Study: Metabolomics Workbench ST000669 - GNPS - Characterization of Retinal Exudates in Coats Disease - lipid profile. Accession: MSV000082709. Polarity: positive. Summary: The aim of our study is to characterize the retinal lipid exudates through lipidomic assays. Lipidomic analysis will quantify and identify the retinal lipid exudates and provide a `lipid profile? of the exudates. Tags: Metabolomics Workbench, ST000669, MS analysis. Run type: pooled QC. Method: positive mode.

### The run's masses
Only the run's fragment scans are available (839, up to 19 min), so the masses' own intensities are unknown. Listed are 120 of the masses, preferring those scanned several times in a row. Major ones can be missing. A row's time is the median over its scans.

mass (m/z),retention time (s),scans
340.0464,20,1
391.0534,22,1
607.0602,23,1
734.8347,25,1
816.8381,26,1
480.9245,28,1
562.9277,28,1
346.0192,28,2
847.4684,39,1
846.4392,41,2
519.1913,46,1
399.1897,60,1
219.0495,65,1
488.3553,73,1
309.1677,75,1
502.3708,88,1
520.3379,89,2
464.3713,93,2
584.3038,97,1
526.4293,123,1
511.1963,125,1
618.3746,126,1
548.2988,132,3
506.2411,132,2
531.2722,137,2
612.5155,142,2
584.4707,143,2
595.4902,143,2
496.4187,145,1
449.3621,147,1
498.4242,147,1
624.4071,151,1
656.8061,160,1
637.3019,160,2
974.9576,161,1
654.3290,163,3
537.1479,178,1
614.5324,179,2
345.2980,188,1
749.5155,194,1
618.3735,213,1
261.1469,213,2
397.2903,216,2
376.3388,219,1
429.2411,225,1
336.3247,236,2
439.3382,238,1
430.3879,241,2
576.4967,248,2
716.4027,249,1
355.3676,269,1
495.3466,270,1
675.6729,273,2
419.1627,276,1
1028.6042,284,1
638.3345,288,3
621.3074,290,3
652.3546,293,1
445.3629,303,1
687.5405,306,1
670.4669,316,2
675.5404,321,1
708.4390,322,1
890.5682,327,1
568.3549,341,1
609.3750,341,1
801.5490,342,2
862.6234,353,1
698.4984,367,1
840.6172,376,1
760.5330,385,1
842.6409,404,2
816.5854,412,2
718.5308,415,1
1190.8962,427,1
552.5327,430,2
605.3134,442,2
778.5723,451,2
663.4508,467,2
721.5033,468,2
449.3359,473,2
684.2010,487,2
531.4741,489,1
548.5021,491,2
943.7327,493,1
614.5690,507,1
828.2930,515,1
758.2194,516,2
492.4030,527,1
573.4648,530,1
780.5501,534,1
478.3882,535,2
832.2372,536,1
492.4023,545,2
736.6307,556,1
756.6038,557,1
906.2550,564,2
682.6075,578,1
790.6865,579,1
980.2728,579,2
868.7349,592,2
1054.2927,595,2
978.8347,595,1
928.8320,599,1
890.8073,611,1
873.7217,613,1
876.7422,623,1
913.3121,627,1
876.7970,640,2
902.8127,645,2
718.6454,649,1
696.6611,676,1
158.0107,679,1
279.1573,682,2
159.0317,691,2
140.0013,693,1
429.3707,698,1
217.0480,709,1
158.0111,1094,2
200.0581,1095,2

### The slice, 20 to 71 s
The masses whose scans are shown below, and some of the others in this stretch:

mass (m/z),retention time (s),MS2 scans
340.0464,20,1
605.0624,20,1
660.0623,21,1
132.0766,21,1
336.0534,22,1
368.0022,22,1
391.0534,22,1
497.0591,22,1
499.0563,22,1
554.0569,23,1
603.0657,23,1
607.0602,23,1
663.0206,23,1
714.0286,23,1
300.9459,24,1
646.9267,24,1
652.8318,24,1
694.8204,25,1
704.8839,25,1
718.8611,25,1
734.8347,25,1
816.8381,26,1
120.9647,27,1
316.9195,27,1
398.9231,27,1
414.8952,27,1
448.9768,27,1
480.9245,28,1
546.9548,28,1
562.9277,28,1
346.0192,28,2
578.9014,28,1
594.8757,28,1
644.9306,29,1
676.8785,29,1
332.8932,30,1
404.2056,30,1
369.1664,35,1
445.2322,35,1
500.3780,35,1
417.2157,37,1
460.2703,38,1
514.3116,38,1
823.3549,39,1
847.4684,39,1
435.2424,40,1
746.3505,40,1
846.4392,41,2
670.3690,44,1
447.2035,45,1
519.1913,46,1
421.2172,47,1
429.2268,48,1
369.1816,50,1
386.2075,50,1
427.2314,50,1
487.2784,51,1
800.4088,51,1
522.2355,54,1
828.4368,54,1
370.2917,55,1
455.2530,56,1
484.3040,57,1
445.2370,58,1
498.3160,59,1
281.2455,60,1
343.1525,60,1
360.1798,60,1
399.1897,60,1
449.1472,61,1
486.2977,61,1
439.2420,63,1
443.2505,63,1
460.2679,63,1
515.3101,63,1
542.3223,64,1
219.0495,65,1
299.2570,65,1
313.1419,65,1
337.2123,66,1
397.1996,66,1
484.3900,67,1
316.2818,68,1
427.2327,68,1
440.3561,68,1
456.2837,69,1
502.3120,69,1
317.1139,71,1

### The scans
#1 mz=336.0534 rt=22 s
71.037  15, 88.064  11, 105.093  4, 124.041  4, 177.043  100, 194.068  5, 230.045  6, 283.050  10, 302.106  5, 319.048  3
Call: Likely metal adduct ion.

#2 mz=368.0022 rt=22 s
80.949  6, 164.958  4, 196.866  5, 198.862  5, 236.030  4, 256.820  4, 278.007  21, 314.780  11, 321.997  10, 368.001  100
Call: Likely inorganic or metal-containing ion.

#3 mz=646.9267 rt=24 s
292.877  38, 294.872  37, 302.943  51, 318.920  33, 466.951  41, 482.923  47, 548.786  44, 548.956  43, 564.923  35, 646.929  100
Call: Likely inorganic or metal-containing ion.

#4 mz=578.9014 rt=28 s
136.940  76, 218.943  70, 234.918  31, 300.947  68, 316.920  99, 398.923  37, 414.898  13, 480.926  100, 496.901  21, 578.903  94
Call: Likely inorganic or metal-containing ion.

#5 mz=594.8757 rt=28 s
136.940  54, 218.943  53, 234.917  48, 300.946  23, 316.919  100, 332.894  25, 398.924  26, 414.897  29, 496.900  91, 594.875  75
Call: Likely inorganic or metal-containing ion.

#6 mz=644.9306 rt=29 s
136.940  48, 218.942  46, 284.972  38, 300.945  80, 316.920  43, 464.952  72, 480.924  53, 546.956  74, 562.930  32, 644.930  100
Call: Likely inorganic or metal-containing ion.

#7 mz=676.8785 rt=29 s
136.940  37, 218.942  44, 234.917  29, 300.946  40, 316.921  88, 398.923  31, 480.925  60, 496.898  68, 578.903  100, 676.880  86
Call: Likely inorganic or metal-containing ion.

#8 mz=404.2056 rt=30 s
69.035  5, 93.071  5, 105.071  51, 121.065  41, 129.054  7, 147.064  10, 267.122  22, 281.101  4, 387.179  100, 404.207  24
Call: Likely formula C22H26O6 ([M+NH4]+, ion C22H30NO6+).
Peaks:
404.207 C22H30NO6+ precursor
387.179 C22H27O6+ loss of NH3
281.101 C14H17O6+
267.122 C14H19O5+
147.064 C6H11O4+
129.054 C6H9O3+
121.065 C8H9O+
105.071 C8H9+
93.071 C7H9+
Ranked candidates for C22H26O6 [M+NH4]+:
Cc1ccc(C2OC3COC(c4ccc(C)cc4)OC3C(C(O)CO)O2)cc1 47%
Cc1cccc(C2OC3COC(c4cccc(C)c4)OC3C(C(O)CO)O2)c1 6%
Cc1ccccc1C1OC2COC(c3ccccc3C)OC2C(C(O)CO)O1 5%
Cc1ccc(C2OCC(C3OC(c4ccc(C)cc4)OC3C(O)CO)O2)cc1 4%
something else 38%

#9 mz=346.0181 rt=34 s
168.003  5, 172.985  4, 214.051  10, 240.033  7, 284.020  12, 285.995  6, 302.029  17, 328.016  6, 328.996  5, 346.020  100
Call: Precursor loses CO2 to 302.029. No confident formula. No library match.

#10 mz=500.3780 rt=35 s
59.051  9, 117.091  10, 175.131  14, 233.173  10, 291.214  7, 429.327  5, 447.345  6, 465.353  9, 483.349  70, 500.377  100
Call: [M+NH4]+ of C24H50O9; best candidate, uncertain: PPG (8), CC(O)COC(C)COC(C)COC(C)COC(C)COC(C)COC(C)COC(C)CO. Likely class: Organooxygen compounds. This scan alone may not settle the call.
Peaks:
500.377 C24H54NO9+ precursor
483.349 C24H51O9+ loss of NH3
233.173 C12H25O4+
175.131 C9H19O3+
117.091 C6H13O2+
Ranked candidates for C24H50O9 [M+NH4]+:
PPG (8), CC(O)COC(C)COC(C)COC(C)COC(C)COC(C)COC(C)COC(C)CO 65%
CC(O)COC(C)COC(C)COC(C)COCC(C)OCC(C)OCC(C)OCC(C)O 6%
OCCCOCCCOCCCOCCCOCCCOCCCOCCCOCCCO 4%
something else 25%

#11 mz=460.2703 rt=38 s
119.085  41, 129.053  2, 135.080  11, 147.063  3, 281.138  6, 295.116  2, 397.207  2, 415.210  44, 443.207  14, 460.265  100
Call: Tentative composition C26H38NO6+.
Peaks:
460.265 C26H38NO6+ precursor
415.210 C24H31O6+ loss of C2H7N
295.116 C15H19O6+
281.138 C15H21O5+
135.080 C9H11O+
119.085 C9H11+

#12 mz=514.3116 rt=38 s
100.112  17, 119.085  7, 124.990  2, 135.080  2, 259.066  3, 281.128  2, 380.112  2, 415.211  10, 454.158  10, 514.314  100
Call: Fragments with one fitting formula: 100.112 C6H14N+. No confident formula. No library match.

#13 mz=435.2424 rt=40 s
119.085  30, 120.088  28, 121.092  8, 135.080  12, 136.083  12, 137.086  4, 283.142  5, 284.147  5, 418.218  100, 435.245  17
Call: Precursor loses NH3 to 418.218. Candidate ion formulas, none certain: C18H35N4O8+ 0.45; C21H36N2NaO6+ 0.15. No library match.

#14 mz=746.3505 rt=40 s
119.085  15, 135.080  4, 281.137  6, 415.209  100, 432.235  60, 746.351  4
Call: Fragments with one fitting formula: 119.085 C9H11+. Candidate ion formulas, none certain: C42H52NO11+ 0.14. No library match.

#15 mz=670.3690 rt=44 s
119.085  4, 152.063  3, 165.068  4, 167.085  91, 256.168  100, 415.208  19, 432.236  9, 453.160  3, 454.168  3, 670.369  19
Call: Candidate ion formulas, none certain: C34H57NO10P+ 0.22. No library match.

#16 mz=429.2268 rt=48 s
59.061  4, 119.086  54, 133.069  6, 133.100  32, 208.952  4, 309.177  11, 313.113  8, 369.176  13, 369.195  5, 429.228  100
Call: Tentative composition C25H33O6+. This scan alone may not settle the call.
Peaks:
429.228 C25H33O6+ precursor
133.100 C10H13+
119.086 C9H11+

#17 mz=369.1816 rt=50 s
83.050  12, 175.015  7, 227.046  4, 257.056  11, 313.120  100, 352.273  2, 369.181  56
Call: Tentative composition C21H25N2O4+.
Peaks:
369.181 C21H25N2O4+ precursor
313.120 C17H17N2O4+ loss of C4H8
257.056 C13H9N2O4+
83.050 C5H7O+

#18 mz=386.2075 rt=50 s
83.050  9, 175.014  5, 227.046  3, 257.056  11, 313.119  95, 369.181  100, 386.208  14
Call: Tentative composition C19H33NO5P+.
Peaks:
386.208 C19H33NO5P+ precursor
369.181 C19H30O5P+ loss of NH3
313.119 C15H22O5P+ loss of C4H11N
257.056 C11H14O5P+
175.014 C6H8O4P+
83.050 C5H7O+

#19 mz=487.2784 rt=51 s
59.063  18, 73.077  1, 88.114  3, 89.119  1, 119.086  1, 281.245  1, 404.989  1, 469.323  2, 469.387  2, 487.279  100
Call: Fragments with one fitting formula: 119.086 C9H11+, 73.077 C3H9N2+. No confident formula. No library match.

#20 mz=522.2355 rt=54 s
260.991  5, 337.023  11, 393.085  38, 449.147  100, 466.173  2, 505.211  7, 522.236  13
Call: Candidate ion formulas, none certain: C23H40NO10S+ 0.46. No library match.

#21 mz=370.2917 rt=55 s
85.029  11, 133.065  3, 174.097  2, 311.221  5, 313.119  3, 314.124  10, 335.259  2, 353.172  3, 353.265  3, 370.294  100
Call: acylcarnitine; CAR 14:1; C21H39NO4; [M+H]+.
Peaks:
370.294 C21H40NO4+ precursor
335.259 C21H35O3+ loss of H2O + NH3
311.221 C18H31O4+ loss of C3H9N
133.065 C9H9O+
85.029 C4H5O2+

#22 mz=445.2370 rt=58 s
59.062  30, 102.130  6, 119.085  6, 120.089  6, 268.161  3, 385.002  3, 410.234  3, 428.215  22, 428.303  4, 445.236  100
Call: Fragments with one fitting formula: 119.085 C9H11+. No confident formula. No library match.

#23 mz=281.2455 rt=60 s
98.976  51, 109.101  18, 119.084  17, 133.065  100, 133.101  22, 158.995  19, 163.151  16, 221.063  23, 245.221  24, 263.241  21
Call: Likely formula C18H32O2 ([M+H]+, ion C18H33O2+).

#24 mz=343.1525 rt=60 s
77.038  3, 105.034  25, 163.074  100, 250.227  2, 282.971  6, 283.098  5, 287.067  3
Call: The ion is C20H23O5+. Another ion of the same compound would help confirm this.
Peaks:
163.074 C10H11O2+
105.034 C7H5O+

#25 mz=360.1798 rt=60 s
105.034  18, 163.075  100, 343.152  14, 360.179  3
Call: [M+NH4]+ of C20H22O5; a weak lead is Di(propylene glycol) dibenzoate, CC(COCC(C)OC(=O)c1ccccc1)OC(=O)c1ccccc1 or something close to it.
Peaks:
360.179 C20H26NO5+ precursor
343.152 C20H23O5+ loss of NH3
163.075 C10H11O2+
105.034 C7H5O+
Ranked candidates for C20H22O5 [M+NH4]+:
Di(propylene glycol) dibenzoate, CC(COCC(C)OC(=O)c1ccccc1)OC(=O)c1ccccc1 29%
2-(2-benzoyloxypropoxy)propyl benzoate, CC(COC(=O)c1ccccc1)OCC(C)OC(=O)c1ccccc1 10%
2-(1-benzoyloxypropan-2-yloxy)propyl benzoate, CC(COC(=O)c1ccccc1)OC(C)COC(=O)c1ccccc1 8%
3-(3-benzoyloxypropoxy)propyl benzoate, O=C(OCCCOCCCOC(=O)c1ccccc1)c1ccccc1 7%
something else 46%

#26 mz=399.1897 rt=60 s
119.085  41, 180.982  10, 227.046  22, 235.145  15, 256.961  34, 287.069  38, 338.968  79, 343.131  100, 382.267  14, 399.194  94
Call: Precursor loses C4H8 to 343.131. Fragments with one fitting formula: 119.085 C9H11+. No confident formula. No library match.

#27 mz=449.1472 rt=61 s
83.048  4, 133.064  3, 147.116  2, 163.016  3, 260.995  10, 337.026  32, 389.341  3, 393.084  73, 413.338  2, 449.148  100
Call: Likely formula C19H30O8P2 ([M+H]+, ion C19H31O8P2+).
Peaks:
449.148 C19H31O8P2+ precursor
393.084 C15H23O8P2+ loss of C4H8
337.026 C11H15O8P2+
133.064 C9H9O+
83.048 C5H7O+
Ranked candidates for C19H30O8P2 [M+H]+:
CC(C)(C)c1ccc(OP2(=O)OCC3(COP(=O)(O)OC3)CO2)c(C(C)(C)C)c1 51%
something else 49%

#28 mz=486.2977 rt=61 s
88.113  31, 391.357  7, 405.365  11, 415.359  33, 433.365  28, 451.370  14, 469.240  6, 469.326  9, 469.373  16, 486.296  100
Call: Fragments with one fitting formula: 88.113 C5H14N+. No confident formula. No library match.

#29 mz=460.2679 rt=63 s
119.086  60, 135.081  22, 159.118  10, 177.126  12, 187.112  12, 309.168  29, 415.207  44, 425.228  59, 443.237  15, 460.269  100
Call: Likely formula C26H34O6 ([M+NH4]+, ion C26H38NO6+).
Peaks:
460.269 C26H38NO6+ precursor
309.168 C17H25O5+
187.112 C13H15O+
177.126 C12H17O+
159.118 C12H15+
135.081 C9H11O+
119.086 C9H11+

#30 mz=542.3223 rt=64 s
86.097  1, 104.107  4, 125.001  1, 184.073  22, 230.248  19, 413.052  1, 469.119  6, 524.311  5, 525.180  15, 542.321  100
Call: lysophosphatidylcholine; LPC 20:5; C28H48NO7P; [M+H]+.
Peaks:
542.321 C28H49NO7P+ precursor
524.311 C28H47NO6P+ loss of H2O
230.248 C14H32NO+
184.073 C5H15NO4P+
125.001 C2H6O4P+
104.107 C5H14NO+

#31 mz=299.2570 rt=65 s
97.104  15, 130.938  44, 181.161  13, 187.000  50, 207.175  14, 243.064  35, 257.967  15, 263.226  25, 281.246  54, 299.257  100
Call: Likely formula C18H34O3 ([M+H]+, ion C18H35O3+).

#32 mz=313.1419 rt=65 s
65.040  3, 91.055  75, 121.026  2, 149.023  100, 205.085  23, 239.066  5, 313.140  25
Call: [M+H]+ of C19H20O4; probably Benzyl butyl phthalate, CCCCOC(=O)c1ccccc1C(=O)OCc1ccccc1 or a near isomer.
Peaks:
313.140 C19H21O4+ precursor
205.085 C12H13O3+
149.023 C8H5O3+
91.055 C7H7+
Ranked candidates for C19H20O4 [M+H]+:
Benzyl butyl phthalate, CCCCOC(=O)c1ccccc1C(=O)OCc1ccccc1 45%
something else 55%

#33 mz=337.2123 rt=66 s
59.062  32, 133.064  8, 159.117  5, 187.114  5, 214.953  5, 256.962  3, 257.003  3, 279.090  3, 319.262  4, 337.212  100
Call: Appears at about the same time as scan 31, and the two masses fit one molecule, C18H34O3, as [M+H]+ there and [M+K]+ here. So this ion is probably C18H34KO3+.

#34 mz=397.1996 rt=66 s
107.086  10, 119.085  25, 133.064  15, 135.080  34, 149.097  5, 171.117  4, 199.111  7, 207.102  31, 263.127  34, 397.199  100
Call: Tentative composition C24H29O5+.
Peaks:
397.199 C24H29O5+ precursor
263.127 C15H19O4+
207.102 C12H15O3+
199.111 C14H15O+
171.117 C13H15+
149.097 C10H13O+
135.080 C9H11O+
133.064 C9H9O+
119.085 C9H11+
107.086 C8H11+
Ranked candidates for C24H30O6 [M+H-H2O]+:
Dimethyldibenzylidene sorbitol, Cc1ccc(C2OC3COC(c4ccc(C)c(C)c4)OC3C(C(O)CO)O2)cc1C 10%
Cc1cc(C)cc(C2OC3COC(c4cc(C)cc(C)c4)OC3C(C(O)CO)O2)c1 3%
something else 87%

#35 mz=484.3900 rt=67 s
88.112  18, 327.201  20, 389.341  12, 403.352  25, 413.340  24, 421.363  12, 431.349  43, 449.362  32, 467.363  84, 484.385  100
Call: Precursor loses NH3 to 467.363. Fragments with one fitting formula: 88.112 C5H14N+. No confident formula. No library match.

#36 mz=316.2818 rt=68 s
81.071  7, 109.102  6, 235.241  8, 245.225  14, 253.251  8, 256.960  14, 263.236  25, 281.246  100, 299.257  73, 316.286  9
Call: Elutes with scan 31, and the two masses fit one molecule, C18H34O3, as [M+H]+ there and [M+NH4]+ here. The ion is then C18H38NO3+.
Peaks:
316.286 C18H38NO3+ precursor
299.257 C18H35O3+ loss of NH3
281.246 C18H33O2+ loss of H2O + NH3
263.236 C18H31O+ loss of 2 H2O + NH3
253.251 C17H33O+ loss of CH5NO2
245.225 C18H29+
235.241 C17H31+
109.102 C8H13+
81.071 C6H9+
Ranked candidates for C18H34O3 [M+NH4]+:
10-Oxooctadecanoic acid, CCCCCCCCC(=O)CCCCCCCCC(=O)O 19%
FA 18:1+1O, CCCCCCCCC1OC1CCCCCCCC(=O)O 13%
9-Oxooctadecanoic acid, CCCCCCCCCC(=O)CCCCCCCC(=O)O 10%
8-oxo-octadecanoic acid, CCCCCCCCCCC(=O)CCCCCCC(=O)O 3%
12-Oxooctadecanoic acid, CCCCCCC(=O)CCCCCCCCCCC(=O)O 3%
something else 52%

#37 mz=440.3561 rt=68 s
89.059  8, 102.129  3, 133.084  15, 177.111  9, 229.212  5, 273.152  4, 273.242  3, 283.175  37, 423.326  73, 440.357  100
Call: The ion is C22H50NO7+. This scan alone may not settle the call.

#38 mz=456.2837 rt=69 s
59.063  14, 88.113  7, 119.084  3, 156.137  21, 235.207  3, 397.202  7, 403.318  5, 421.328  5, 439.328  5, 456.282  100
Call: Tentative composition C26H38N3O4+.

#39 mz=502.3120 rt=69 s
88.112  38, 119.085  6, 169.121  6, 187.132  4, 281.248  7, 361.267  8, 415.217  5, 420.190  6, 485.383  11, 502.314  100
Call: Fragments with one fitting formula: 119.085 C9H11+, 88.112 C5H14N+. No confident formula. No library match.

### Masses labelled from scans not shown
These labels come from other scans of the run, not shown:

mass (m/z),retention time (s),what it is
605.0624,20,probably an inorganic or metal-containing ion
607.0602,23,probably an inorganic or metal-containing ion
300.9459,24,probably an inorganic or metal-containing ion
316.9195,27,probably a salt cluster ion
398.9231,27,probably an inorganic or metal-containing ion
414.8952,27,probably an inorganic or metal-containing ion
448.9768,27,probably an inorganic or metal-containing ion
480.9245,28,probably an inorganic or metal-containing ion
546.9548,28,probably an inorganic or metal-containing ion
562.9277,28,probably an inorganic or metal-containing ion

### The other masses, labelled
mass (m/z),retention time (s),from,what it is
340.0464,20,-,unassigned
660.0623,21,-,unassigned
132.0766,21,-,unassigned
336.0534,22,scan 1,probably a metal adduct ion
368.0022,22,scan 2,probably an inorganic or metal-containing ion
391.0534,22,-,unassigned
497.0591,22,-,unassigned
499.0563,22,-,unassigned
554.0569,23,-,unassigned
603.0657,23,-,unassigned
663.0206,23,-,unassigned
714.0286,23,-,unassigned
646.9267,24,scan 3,probably an inorganic or metal-containing ion
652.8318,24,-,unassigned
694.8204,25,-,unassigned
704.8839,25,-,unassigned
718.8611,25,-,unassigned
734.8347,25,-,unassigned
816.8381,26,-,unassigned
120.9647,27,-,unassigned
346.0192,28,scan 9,unassigned
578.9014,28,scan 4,probably an inorganic or metal-containing ion
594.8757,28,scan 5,probably an inorganic or metal-containing ion
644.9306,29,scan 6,probably an inorganic or metal-containing ion
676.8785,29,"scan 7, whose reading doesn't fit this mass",unassigned
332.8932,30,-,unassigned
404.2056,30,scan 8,probably C22H26O6 [M+NH4]+
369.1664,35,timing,probably [M+H-H2O]+ of the molecule that gives 404.2056 (C22H26O6)
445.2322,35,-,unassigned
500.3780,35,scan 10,"tentatively PPG (8), C24H50O9 [M+NH4]+, usually a lab contaminant"
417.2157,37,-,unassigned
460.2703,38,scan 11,tentatively C26H38NO6+
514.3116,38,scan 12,unassigned
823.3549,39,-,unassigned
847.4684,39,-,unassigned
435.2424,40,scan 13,unassigned
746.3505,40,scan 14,unassigned
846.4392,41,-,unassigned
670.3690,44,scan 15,unassigned
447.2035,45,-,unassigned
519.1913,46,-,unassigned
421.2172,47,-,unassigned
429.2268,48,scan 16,tentatively C25H33O6+
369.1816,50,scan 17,tentatively C21H25N2O4+
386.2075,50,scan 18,tentatively C19H33NO5P+
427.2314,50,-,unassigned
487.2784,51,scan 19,unassigned
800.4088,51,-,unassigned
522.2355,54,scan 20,unassigned
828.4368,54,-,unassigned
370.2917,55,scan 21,"CAR 14:1, C21H39NO4 [M+H]+"
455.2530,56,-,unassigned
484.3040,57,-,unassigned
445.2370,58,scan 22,unassigned
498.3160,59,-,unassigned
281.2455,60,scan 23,probably C18H32O2 [M+H]+
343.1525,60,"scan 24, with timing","probably [M+H]+ of the molecule that gives 360.1798 (tentatively Di(propylene glycol) dibenzoate or an isomer), usually a lab contaminant"
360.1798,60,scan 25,"tentatively Di(propylene glycol) dibenzoate or an isomer, C20H22O5 [M+NH4]+, usually a lab contaminant"
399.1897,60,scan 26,unassigned
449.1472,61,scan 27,probably C19H30O8P2 [M+H]+
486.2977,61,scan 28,unassigned
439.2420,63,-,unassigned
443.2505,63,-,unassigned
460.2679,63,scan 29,probably C26H34O6 [M+NH4]+
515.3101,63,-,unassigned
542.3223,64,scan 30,"LPC 20:5, C28H48NO7P [M+H]+"
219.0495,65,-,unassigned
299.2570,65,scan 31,probably C18H34O3 [M+H]+
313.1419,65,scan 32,"likely Benzyl butyl phthalate or an isomer, C19H20O4 [M+H]+, usually a lab contaminant"
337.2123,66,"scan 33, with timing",probably [M+K]+ of the molecule that gives 299.2570 (C18H34O3)
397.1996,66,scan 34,tentatively C24H29O5+
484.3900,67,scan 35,unassigned
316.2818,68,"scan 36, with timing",probably [M+NH4]+ of the molecule that gives 299.2570 (C18H34O3)
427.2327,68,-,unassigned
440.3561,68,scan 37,probably C22H50NO7+
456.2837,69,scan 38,tentatively C26H38N3O4+
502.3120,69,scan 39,unassigned
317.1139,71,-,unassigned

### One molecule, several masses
- At 30 s, 2 masses probably come from one molecule, C22H26O6: 404.2056 [M+NH4]+ and 369.1664 [M+H-H2O]+.
- At 60 s, 2 masses probably come from one molecule, tentatively Di(propylene glycol) dibenzoate or an isomer (C20H22O5), usually a lab contaminant: 360.1798 [M+NH4]+ and 343.1525 [M+H]+.
- At 65 s, 3 masses probably come from one molecule, C18H34O3: 299.2570 [M+H]+, 316.2818 [M+NH4]+ and 337.2123 [M+K]+.